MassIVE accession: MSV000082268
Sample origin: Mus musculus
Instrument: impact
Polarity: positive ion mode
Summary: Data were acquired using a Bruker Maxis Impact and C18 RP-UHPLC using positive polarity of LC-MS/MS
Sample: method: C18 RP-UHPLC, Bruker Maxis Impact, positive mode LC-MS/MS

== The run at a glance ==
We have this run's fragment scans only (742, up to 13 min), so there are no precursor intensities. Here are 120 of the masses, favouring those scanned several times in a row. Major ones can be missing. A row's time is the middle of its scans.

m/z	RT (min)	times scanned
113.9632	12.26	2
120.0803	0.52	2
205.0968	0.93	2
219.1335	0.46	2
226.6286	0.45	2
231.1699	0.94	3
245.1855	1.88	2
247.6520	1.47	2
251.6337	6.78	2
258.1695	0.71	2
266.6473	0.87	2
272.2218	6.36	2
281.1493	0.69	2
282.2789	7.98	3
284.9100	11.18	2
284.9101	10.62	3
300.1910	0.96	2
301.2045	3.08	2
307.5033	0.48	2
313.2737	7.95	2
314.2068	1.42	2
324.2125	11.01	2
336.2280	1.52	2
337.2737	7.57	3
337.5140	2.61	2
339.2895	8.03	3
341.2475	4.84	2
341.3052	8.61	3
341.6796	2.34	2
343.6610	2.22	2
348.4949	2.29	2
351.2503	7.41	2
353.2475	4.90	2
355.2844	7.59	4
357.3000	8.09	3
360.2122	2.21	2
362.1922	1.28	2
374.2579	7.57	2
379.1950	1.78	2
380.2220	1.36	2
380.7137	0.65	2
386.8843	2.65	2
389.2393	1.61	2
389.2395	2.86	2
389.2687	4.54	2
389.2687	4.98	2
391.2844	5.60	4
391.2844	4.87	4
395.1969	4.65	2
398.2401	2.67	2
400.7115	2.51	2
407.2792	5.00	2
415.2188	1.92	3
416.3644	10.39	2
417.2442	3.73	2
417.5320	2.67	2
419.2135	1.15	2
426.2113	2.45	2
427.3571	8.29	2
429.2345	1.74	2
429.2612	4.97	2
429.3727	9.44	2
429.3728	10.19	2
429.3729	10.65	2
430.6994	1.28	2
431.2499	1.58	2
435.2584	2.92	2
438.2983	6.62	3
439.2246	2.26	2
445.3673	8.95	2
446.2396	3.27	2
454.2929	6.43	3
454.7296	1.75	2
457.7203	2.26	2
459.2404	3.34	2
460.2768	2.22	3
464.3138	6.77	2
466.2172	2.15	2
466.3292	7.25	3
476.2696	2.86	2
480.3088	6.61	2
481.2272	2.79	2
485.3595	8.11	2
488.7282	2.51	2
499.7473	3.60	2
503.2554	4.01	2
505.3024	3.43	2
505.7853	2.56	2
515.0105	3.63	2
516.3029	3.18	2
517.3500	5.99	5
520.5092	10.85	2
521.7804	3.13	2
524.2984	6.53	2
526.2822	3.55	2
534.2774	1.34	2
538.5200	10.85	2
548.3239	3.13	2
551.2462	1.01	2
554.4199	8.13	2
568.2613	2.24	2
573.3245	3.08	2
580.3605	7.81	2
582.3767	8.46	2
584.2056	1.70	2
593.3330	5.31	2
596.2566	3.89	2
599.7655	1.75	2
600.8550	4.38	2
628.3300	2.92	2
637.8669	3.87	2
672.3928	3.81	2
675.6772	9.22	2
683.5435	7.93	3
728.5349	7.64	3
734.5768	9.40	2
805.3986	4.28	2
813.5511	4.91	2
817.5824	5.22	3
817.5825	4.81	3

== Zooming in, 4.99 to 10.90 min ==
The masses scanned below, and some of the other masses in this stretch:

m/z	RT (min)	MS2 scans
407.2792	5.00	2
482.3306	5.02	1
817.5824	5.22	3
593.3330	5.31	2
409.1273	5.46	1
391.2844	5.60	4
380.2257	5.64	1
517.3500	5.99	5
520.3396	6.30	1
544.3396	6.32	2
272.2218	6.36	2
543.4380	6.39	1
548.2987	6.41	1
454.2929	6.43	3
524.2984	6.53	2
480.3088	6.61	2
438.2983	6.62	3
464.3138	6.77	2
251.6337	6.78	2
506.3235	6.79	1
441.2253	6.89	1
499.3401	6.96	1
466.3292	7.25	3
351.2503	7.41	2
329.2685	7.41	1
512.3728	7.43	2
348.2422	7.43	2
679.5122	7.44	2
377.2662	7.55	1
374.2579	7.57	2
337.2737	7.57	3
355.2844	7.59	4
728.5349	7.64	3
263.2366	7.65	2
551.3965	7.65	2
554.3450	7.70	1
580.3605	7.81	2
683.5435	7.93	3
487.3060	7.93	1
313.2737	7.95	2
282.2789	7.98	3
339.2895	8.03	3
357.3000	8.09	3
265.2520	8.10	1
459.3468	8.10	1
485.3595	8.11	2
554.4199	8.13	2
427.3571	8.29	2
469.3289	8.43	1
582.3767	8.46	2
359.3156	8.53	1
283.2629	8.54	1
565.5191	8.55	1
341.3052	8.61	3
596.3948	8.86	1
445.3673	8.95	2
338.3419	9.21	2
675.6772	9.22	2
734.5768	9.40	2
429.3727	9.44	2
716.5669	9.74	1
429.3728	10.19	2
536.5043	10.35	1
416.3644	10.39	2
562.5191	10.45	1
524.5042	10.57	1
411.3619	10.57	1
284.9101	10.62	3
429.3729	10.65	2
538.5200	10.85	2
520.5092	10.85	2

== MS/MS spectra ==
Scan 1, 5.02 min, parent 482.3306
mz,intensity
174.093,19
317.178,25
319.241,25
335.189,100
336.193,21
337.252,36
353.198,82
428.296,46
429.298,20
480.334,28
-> Tentative composition C27H48NO4S+. This scan alone may not settle the call.

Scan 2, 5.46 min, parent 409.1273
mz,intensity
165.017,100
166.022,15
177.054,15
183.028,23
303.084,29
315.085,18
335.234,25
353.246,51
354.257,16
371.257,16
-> Tentative composition C23H21O7+.
Fragment ions: 165.017 = C8H5O4+; 177.054 = C10H9O3+; 183.028 = C8H7O5+; 315.085 = C17H15O6+ (loss of C6H6O)

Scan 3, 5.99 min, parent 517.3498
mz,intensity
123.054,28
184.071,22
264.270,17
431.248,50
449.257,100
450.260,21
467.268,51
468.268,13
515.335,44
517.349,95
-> Tentative composition C29H50NaO6+. Much of the strong signal is not assigned to this ion.

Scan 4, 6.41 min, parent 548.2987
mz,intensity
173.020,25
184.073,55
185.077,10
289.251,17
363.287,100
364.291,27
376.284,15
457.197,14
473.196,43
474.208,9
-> No confident formula. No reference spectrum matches.

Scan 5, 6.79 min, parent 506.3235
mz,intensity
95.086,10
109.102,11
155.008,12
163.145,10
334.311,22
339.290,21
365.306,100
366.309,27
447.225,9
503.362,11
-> Composition C25H49NO7P+; not identified further.

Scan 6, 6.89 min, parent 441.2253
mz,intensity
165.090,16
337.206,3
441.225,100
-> Likely COCC(Cc1ccc(OC)c(OC)c1)C(COC)Cc1ccc(OC)c(OC)c1 (C24H34O6, [M+Na]+). This scan alone may not settle the call.
Structure candidates for C24H34O6 [M+Na]+, most likely first: COCC(Cc1ccc(OC)c(OC)c1)C(COC)Cc1ccc(OC)c(OC)c1: 0.81; other: 0.19
Fragment ions: 165.090 = C10H13O2+; 441.225 = precursor

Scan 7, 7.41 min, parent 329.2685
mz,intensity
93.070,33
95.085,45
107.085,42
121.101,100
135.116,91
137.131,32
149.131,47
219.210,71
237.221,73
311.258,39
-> Likely formula C19H36O4 ([M+H]+, ion C19H37O4+). Likely class: Glycerolipids.
Fragment ions: 93.070 = C7H9+; 95.085 = C7H11+; 107.085 = C8H11+; 121.101 = C9H13+; 135.116 = C10H15+; 149.131 = C11H17+; 219.210 = C16H27+; 237.221 = C16H29O+ (loss of C3H8O3); 311.258 = C19H35O3+ (loss of H2O)

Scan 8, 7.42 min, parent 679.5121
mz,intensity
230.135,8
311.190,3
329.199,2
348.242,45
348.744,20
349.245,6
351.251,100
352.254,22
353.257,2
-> Appears at about the same time as scan 7, and the two masses fit one molecule, C19H36O4, as [M+H]+ there and [2M+Na]+ here. Lipid MG 16:1 (C19H36O4, [2M+Na]+); chains and positions are not fixed. This ion alone may not settle the call.

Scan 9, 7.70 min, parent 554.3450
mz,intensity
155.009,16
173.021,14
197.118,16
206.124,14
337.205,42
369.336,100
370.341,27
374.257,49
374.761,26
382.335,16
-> Composition C26H53NO9P+; not identified further. Likely class: Glycerophospholipids.
Fragment ions: 155.009 = C3H8O5P+; 197.118 = C11H17O3+; 369.336 = C23H45O3+

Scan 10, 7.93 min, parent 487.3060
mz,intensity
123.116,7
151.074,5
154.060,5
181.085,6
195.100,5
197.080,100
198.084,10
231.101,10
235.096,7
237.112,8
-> Composition C29H43O6+; not identified further. Likely class: Prenol lipids.
Fragment ions: 123.116 = C9H15+; 151.074 = C9H11O2+; 181.085 = C10H13O3+; 195.100 = C11H15O3+; 197.080 = C10H13O4+; 231.101 = C14H15O3+; 235.096 = C13H15O4+; 237.112 = C13H17O4+

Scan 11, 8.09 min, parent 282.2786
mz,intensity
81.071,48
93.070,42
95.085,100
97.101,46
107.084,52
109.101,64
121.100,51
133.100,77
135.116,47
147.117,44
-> Composition C18H36NO+; not identified further.
Fragment ions: 93.070 = C7H9+; 95.085 = C7H11+; 97.101 = C7H13+; 107.084 = C8H11+; 109.101 = C8H13+; 121.100 = C9H13+; 133.100 = C10H13+; 135.116 = C10H15+; 147.117 = C11H15+

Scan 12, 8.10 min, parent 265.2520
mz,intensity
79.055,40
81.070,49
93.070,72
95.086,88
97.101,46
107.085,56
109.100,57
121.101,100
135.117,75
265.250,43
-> Composition C18H33O+; not identified further.
Fragment ions: 79.055 = C6H7+; 81.070 = C6H9+; 93.070 = C7H9+; 95.086 = C7H11+; 97.101 = C7H13+; 107.085 = C8H11+; 109.100 = C8H13+; 121.101 = C9H13+; 135.117 = C10H15+; 265.250 = precursor

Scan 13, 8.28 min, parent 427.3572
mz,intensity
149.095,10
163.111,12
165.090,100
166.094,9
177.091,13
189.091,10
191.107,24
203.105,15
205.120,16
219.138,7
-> Composition C29H47O2+; not identified further. Likely class: Prenol lipids.
Structure candidates for C29H46O2 [M+H]+, most likely first: CC(C)=CCCC(C)=CCCC(C)CCCC1(C)CCc2c(C)c(O)c(C)c(C)c2O1: 0.48; other: 0.52
Fragment ions: 149.095 = C10H13O+; 163.111 = C11H15O+; 165.090 = C10H13O2+; 177.091 = C11H13O2+; 189.091 = C12H13O2+; 191.107 = C12H15O2+

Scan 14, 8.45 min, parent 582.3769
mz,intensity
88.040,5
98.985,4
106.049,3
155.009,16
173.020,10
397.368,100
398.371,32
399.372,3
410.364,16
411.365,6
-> Composition C28H57NO9P+; not identified further. Likely class: Glycerophospholipids.
Fragment ions: 88.040 = C3H6NO2+; 98.985 = H4O4P+; 173.020 = C3H10O6P+; 397.368 = C25H49O3+

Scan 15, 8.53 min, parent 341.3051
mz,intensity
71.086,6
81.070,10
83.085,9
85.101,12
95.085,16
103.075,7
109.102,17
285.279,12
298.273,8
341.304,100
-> Composition C21H41O3+; not identified further.
Fragment ions: 71.086 = C5H11+; 81.070 = C6H9+; 83.085 = C6H11+; 85.101 = C6H13+; 95.085 = C7H11+; 103.075 = C5H11O2+; 109.102 = C8H13+; 341.304 = precursor

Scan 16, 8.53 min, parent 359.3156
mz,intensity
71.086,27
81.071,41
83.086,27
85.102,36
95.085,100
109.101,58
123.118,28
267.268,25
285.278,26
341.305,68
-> [M+H]+ of C21H42O4. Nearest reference: MG 18:0; the fit is partial. (monoacylglycerol).
Fragment ions: 71.086 = C5H11+; 81.071 = C6H9+; 83.086 = C6H11+; 85.102 = C6H13+; 95.085 = C7H11+; 109.101 = C8H13+; 267.268 = C18H35O+ (loss of C3H8O3); 285.278 = C18H37O2+ (loss of C3H6O2); 341.305 = C21H41O3+ (loss of H2O)

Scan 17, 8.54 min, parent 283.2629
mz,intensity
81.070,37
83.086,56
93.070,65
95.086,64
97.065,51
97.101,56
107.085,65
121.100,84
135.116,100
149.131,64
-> Likely formula C18H34O2 ([M+H]+, ion C18H35O2+). Likely class: Fatty Acyls.
Fragment ions: 81.070 = C6H9+; 83.086 = C6H11+; 93.070 = C7H9+; 95.086 = C7H11+; 97.065 = C6H9O+; 97.101 = C7H13+; 107.085 = C8H11+; 121.100 = C9H13+; 135.116 = C10H15+; 149.131 = C11H17+

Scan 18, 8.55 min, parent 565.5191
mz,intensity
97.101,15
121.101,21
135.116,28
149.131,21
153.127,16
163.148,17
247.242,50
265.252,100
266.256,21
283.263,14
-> Elutes with scan 17, and the two masses fit one molecule, C18H34O2, as [M+H]+ there and [2M+H]+ here. So this ion is probably C36H69O4+.
Fragment ions: 97.101 = C7H13+; 121.101 = C9H13+; 135.116 = C10H15+; 149.131 = C11H17+; 153.127 = C10H17O+; 163.148 = C12H19+; 247.242 = C18H31+; 265.252 = C18H33O+; 283.263 = C18H35O2+

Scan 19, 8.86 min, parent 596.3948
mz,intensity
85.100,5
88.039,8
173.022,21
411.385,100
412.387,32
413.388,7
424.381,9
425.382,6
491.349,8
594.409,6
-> Tentative composition C36H54NO6+. This ion alone may not settle the call.
Fragment ions: 85.100 = C6H13+; 88.039 = C3H6NO2+; 411.385 = C29H49N+•; 491.349 = C33H47O3+

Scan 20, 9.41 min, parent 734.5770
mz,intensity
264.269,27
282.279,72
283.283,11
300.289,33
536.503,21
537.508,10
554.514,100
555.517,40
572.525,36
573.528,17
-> Likely formula C40H79NO10 ([M+H]+, ion C40H80NO10+). Likely class: Sphingolipids.
Fragment ions: 264.269 = C18H34N+; 282.279 = C18H36NO+; 300.289 = C18H38NO2+; 536.503 = C34H66NO3+; 554.514 = C34H68NO4+; 572.525 = C34H70NO5+

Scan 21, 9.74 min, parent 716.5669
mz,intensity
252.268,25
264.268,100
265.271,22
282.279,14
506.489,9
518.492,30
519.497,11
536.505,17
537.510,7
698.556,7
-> Likely formula C40H77NO9 ([M+H]+, ion C40H78NO9+). Likely class: Sphingolipids.
Fragment ions: 252.268 = C17H34N+; 264.268 = C18H34N+; 282.279 = C18H36NO+; 506.489 = C33H64NO2+; 518.492 = C34H64NO2+; 698.556 = C40H76NO8+ (loss of H2O)

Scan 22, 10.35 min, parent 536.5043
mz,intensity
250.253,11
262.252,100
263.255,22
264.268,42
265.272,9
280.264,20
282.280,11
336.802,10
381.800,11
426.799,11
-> Cer 34:2;O2, C34H65NO3, [M+H]+; ceramide by its class-specific fragments. Sum composition; the individual chains are not resolved.
Fragment ions: 250.253 = C17H32N+; 262.252 = C18H32N+; 264.268 = C18H34N+

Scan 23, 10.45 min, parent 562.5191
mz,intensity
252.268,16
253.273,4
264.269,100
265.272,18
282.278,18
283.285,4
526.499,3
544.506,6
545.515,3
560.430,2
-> Lipid: Cer 18:1;O2/18:2 (C36H67NO3, [M+H]+).
Fragment ions: 252.268 = C17H34N+; 264.269 = C18H34N+; 282.278 = C18H36NO+; 544.506 = C36H66NO2+ (loss of H2O)

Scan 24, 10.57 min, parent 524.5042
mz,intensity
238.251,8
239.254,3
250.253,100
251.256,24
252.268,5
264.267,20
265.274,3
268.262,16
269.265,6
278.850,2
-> Likely formula C33H65NO3 ([M+H]+, ion C33H66NO3+). Likely class: Sphingolipids.
Fragment ions: 238.251 = C16H32N+; 250.253 = C17H32N+; 252.268 = C17H34N+; 264.267 = C18H34N+; 268.262 = C17H34NO+

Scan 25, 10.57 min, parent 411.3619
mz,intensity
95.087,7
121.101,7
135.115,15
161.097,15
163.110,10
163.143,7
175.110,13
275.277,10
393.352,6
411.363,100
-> Tentative composition C29H47O+. This ion alone may not settle the call.

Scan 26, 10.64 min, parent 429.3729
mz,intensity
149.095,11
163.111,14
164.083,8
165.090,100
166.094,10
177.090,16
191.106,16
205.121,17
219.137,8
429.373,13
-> Composition C29H49O2+; not identified further. Likely class: Prenol lipids.
Fragment ions: 149.095 = C10H13O+; 163.111 = C11H15O+; 165.090 = C10H13O2+; 177.090 = C11H13O2+; 191.106 = C12H15O2+; 205.121 = C13H17O2+; 219.137 = C14H19O2+; 429.373 = precursor

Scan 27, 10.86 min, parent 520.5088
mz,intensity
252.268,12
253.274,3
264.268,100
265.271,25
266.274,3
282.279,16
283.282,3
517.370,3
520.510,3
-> Fragments are those of a ceramide. Mass fits Cer 18:1;O2/16:0, C34H67NO3, as [M+H-H2O]+.
Fragment ions: 252.268 = C17H34N+; 264.268 = C18H34N+; 282.279 = C18H36NO+; 520.510 = precursor

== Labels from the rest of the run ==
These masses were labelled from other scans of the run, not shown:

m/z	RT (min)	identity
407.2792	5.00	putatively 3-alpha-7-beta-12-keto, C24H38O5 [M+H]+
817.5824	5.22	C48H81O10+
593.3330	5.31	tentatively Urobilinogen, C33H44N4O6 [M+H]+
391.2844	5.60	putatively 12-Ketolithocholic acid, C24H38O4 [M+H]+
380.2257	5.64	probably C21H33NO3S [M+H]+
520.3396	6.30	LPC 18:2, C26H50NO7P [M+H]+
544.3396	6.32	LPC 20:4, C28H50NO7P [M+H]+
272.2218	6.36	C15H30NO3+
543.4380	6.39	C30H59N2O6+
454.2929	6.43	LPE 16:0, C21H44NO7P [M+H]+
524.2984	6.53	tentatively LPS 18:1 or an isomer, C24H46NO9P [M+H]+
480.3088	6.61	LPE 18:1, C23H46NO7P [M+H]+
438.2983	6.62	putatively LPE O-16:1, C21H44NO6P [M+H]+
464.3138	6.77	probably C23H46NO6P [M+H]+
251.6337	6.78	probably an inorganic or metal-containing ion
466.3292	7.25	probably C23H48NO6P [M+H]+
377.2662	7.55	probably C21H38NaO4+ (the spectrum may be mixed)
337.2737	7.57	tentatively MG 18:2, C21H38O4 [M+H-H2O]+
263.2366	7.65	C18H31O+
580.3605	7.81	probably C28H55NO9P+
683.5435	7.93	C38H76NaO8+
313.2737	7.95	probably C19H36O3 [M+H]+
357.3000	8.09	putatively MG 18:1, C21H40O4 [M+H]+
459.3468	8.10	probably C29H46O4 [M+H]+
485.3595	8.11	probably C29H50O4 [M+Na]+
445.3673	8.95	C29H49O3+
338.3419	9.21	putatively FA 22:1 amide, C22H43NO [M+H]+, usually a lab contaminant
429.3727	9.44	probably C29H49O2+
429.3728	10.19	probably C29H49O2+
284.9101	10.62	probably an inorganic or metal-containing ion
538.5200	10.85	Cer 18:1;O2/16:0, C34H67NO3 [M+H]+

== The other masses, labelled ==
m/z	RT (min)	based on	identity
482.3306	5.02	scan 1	tentatively C27H48NO4S+
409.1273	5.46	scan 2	tentatively C23H21O7+
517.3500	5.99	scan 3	tentatively C29H50NaO6+ (the spectrum may be mixed)
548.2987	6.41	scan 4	unassigned
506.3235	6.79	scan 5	probably C25H49NO7P+
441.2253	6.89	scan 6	likely COCC(Cc1ccc(OC)c(OC)c1)C(COC)Cc1ccc(OC)c(OC)c1, C24H34O6 [M+Na]+
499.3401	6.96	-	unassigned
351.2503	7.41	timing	probably [M+Na]+ of the molecule that gives 679.5122 (likely MG 16:1)
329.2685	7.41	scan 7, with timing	probably [M+H]+ of the molecule that gives 679.5122 (likely MG 16:1)
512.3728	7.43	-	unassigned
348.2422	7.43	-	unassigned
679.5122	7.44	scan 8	likely MG 16:1, C19H36O4 [2M+Na]+
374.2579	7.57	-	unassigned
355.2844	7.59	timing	probably [M+H]+ of the molecule that gives 337.2737 (tentatively MG 18:2)
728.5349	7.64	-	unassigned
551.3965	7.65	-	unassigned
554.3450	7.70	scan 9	C26H53NO9P+
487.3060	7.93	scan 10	C29H43O6+
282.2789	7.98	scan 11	C18H36NO+
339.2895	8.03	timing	probably [M+H-H2O]+ of the molecule that gives 357.3000 (putatively MG 18:1)
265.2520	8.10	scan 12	C18H33O+
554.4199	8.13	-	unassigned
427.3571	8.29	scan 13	C29H47O2+
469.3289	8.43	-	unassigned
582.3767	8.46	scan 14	C28H57NO9P+
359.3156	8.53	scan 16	tentatively MG 18:0 or an isomer, C21H42O4 [M+H]+
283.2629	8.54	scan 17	probably C18H34O2 [M+H]+
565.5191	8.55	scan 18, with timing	probably [2M+H]+ of the molecule that gives 283.2629 (C18H34O2)
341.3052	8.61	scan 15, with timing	probably [M+H-H2O]+ of the molecule that gives 359.3156 (tentatively MG 18:0 or an isomer)
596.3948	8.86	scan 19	tentatively C36H54NO6+
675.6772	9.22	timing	probably [2M+H]+ of the molecule that gives 338.3419 (putatively FA 22:1 amide), usually a lab contaminant
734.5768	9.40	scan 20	probably C40H79NO10 [M+H]+
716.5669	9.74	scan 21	probably C40H77NO9 [M+H]+
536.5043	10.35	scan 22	Cer 34:2;O2, C34H65NO3 [M+H]+
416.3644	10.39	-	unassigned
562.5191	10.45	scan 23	Cer 18:1;O2/18:2, C36H67NO3 [M+H]+
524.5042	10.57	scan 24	probably C33H65NO3 [M+H]+
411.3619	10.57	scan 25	tentatively C29H47O+
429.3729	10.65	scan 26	C29H49O2+
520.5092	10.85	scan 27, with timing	probably [M+H-H2O]+ of the molecule that gives 538.5200 (Cer 18:1;O2/16:0)

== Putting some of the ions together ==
- At 7.44 min, 3 masses probably come from one molecule, likely MG 16:1 (C19H36O4): 679.5122 [2M+Na]+, 329.2685 [M+H]+ and 351.2503 [M+Na]+.
- At 7.57 min, 2 masses probably come from one molecule, tentatively MG 18:2 (C21H38O4): 337.2737 [M+H-H2O]+ and 355.2844 [M+H]+.
- At 8.09 min, 2 masses probably come from one molecule, putatively MG 18:1 (C21H40O4): 357.3000 [M+H]+ and 339.2895 [M+H-H2O]+.
- At 8.53 min, 2 masses probably come from one molecule, tentatively MG 18:0 or an isomer (C21H42O4): 359.3156 [M+H]+ and 341.3052 [M+H-H2O]+.
- At 8.54 min, 2 masses probably come from one molecule, C18H34O2: 283.2629 [M+H]+ and 565.5191 [2M+H]+.
- At 9.21 min, 2 masses probably come from one molecule, putatively FA 22:1 amide (C22H43NO), usually a lab contaminant: 338.3419 [M+H]+ and 675.6772 [2M+H]+.
- At 10.85 min, 2 masses probably come from one molecule, Cer 18:1;O2/16:0 (C34H67NO3): 538.5200 [M+H]+ and 520.5092 [M+H-H2O]+.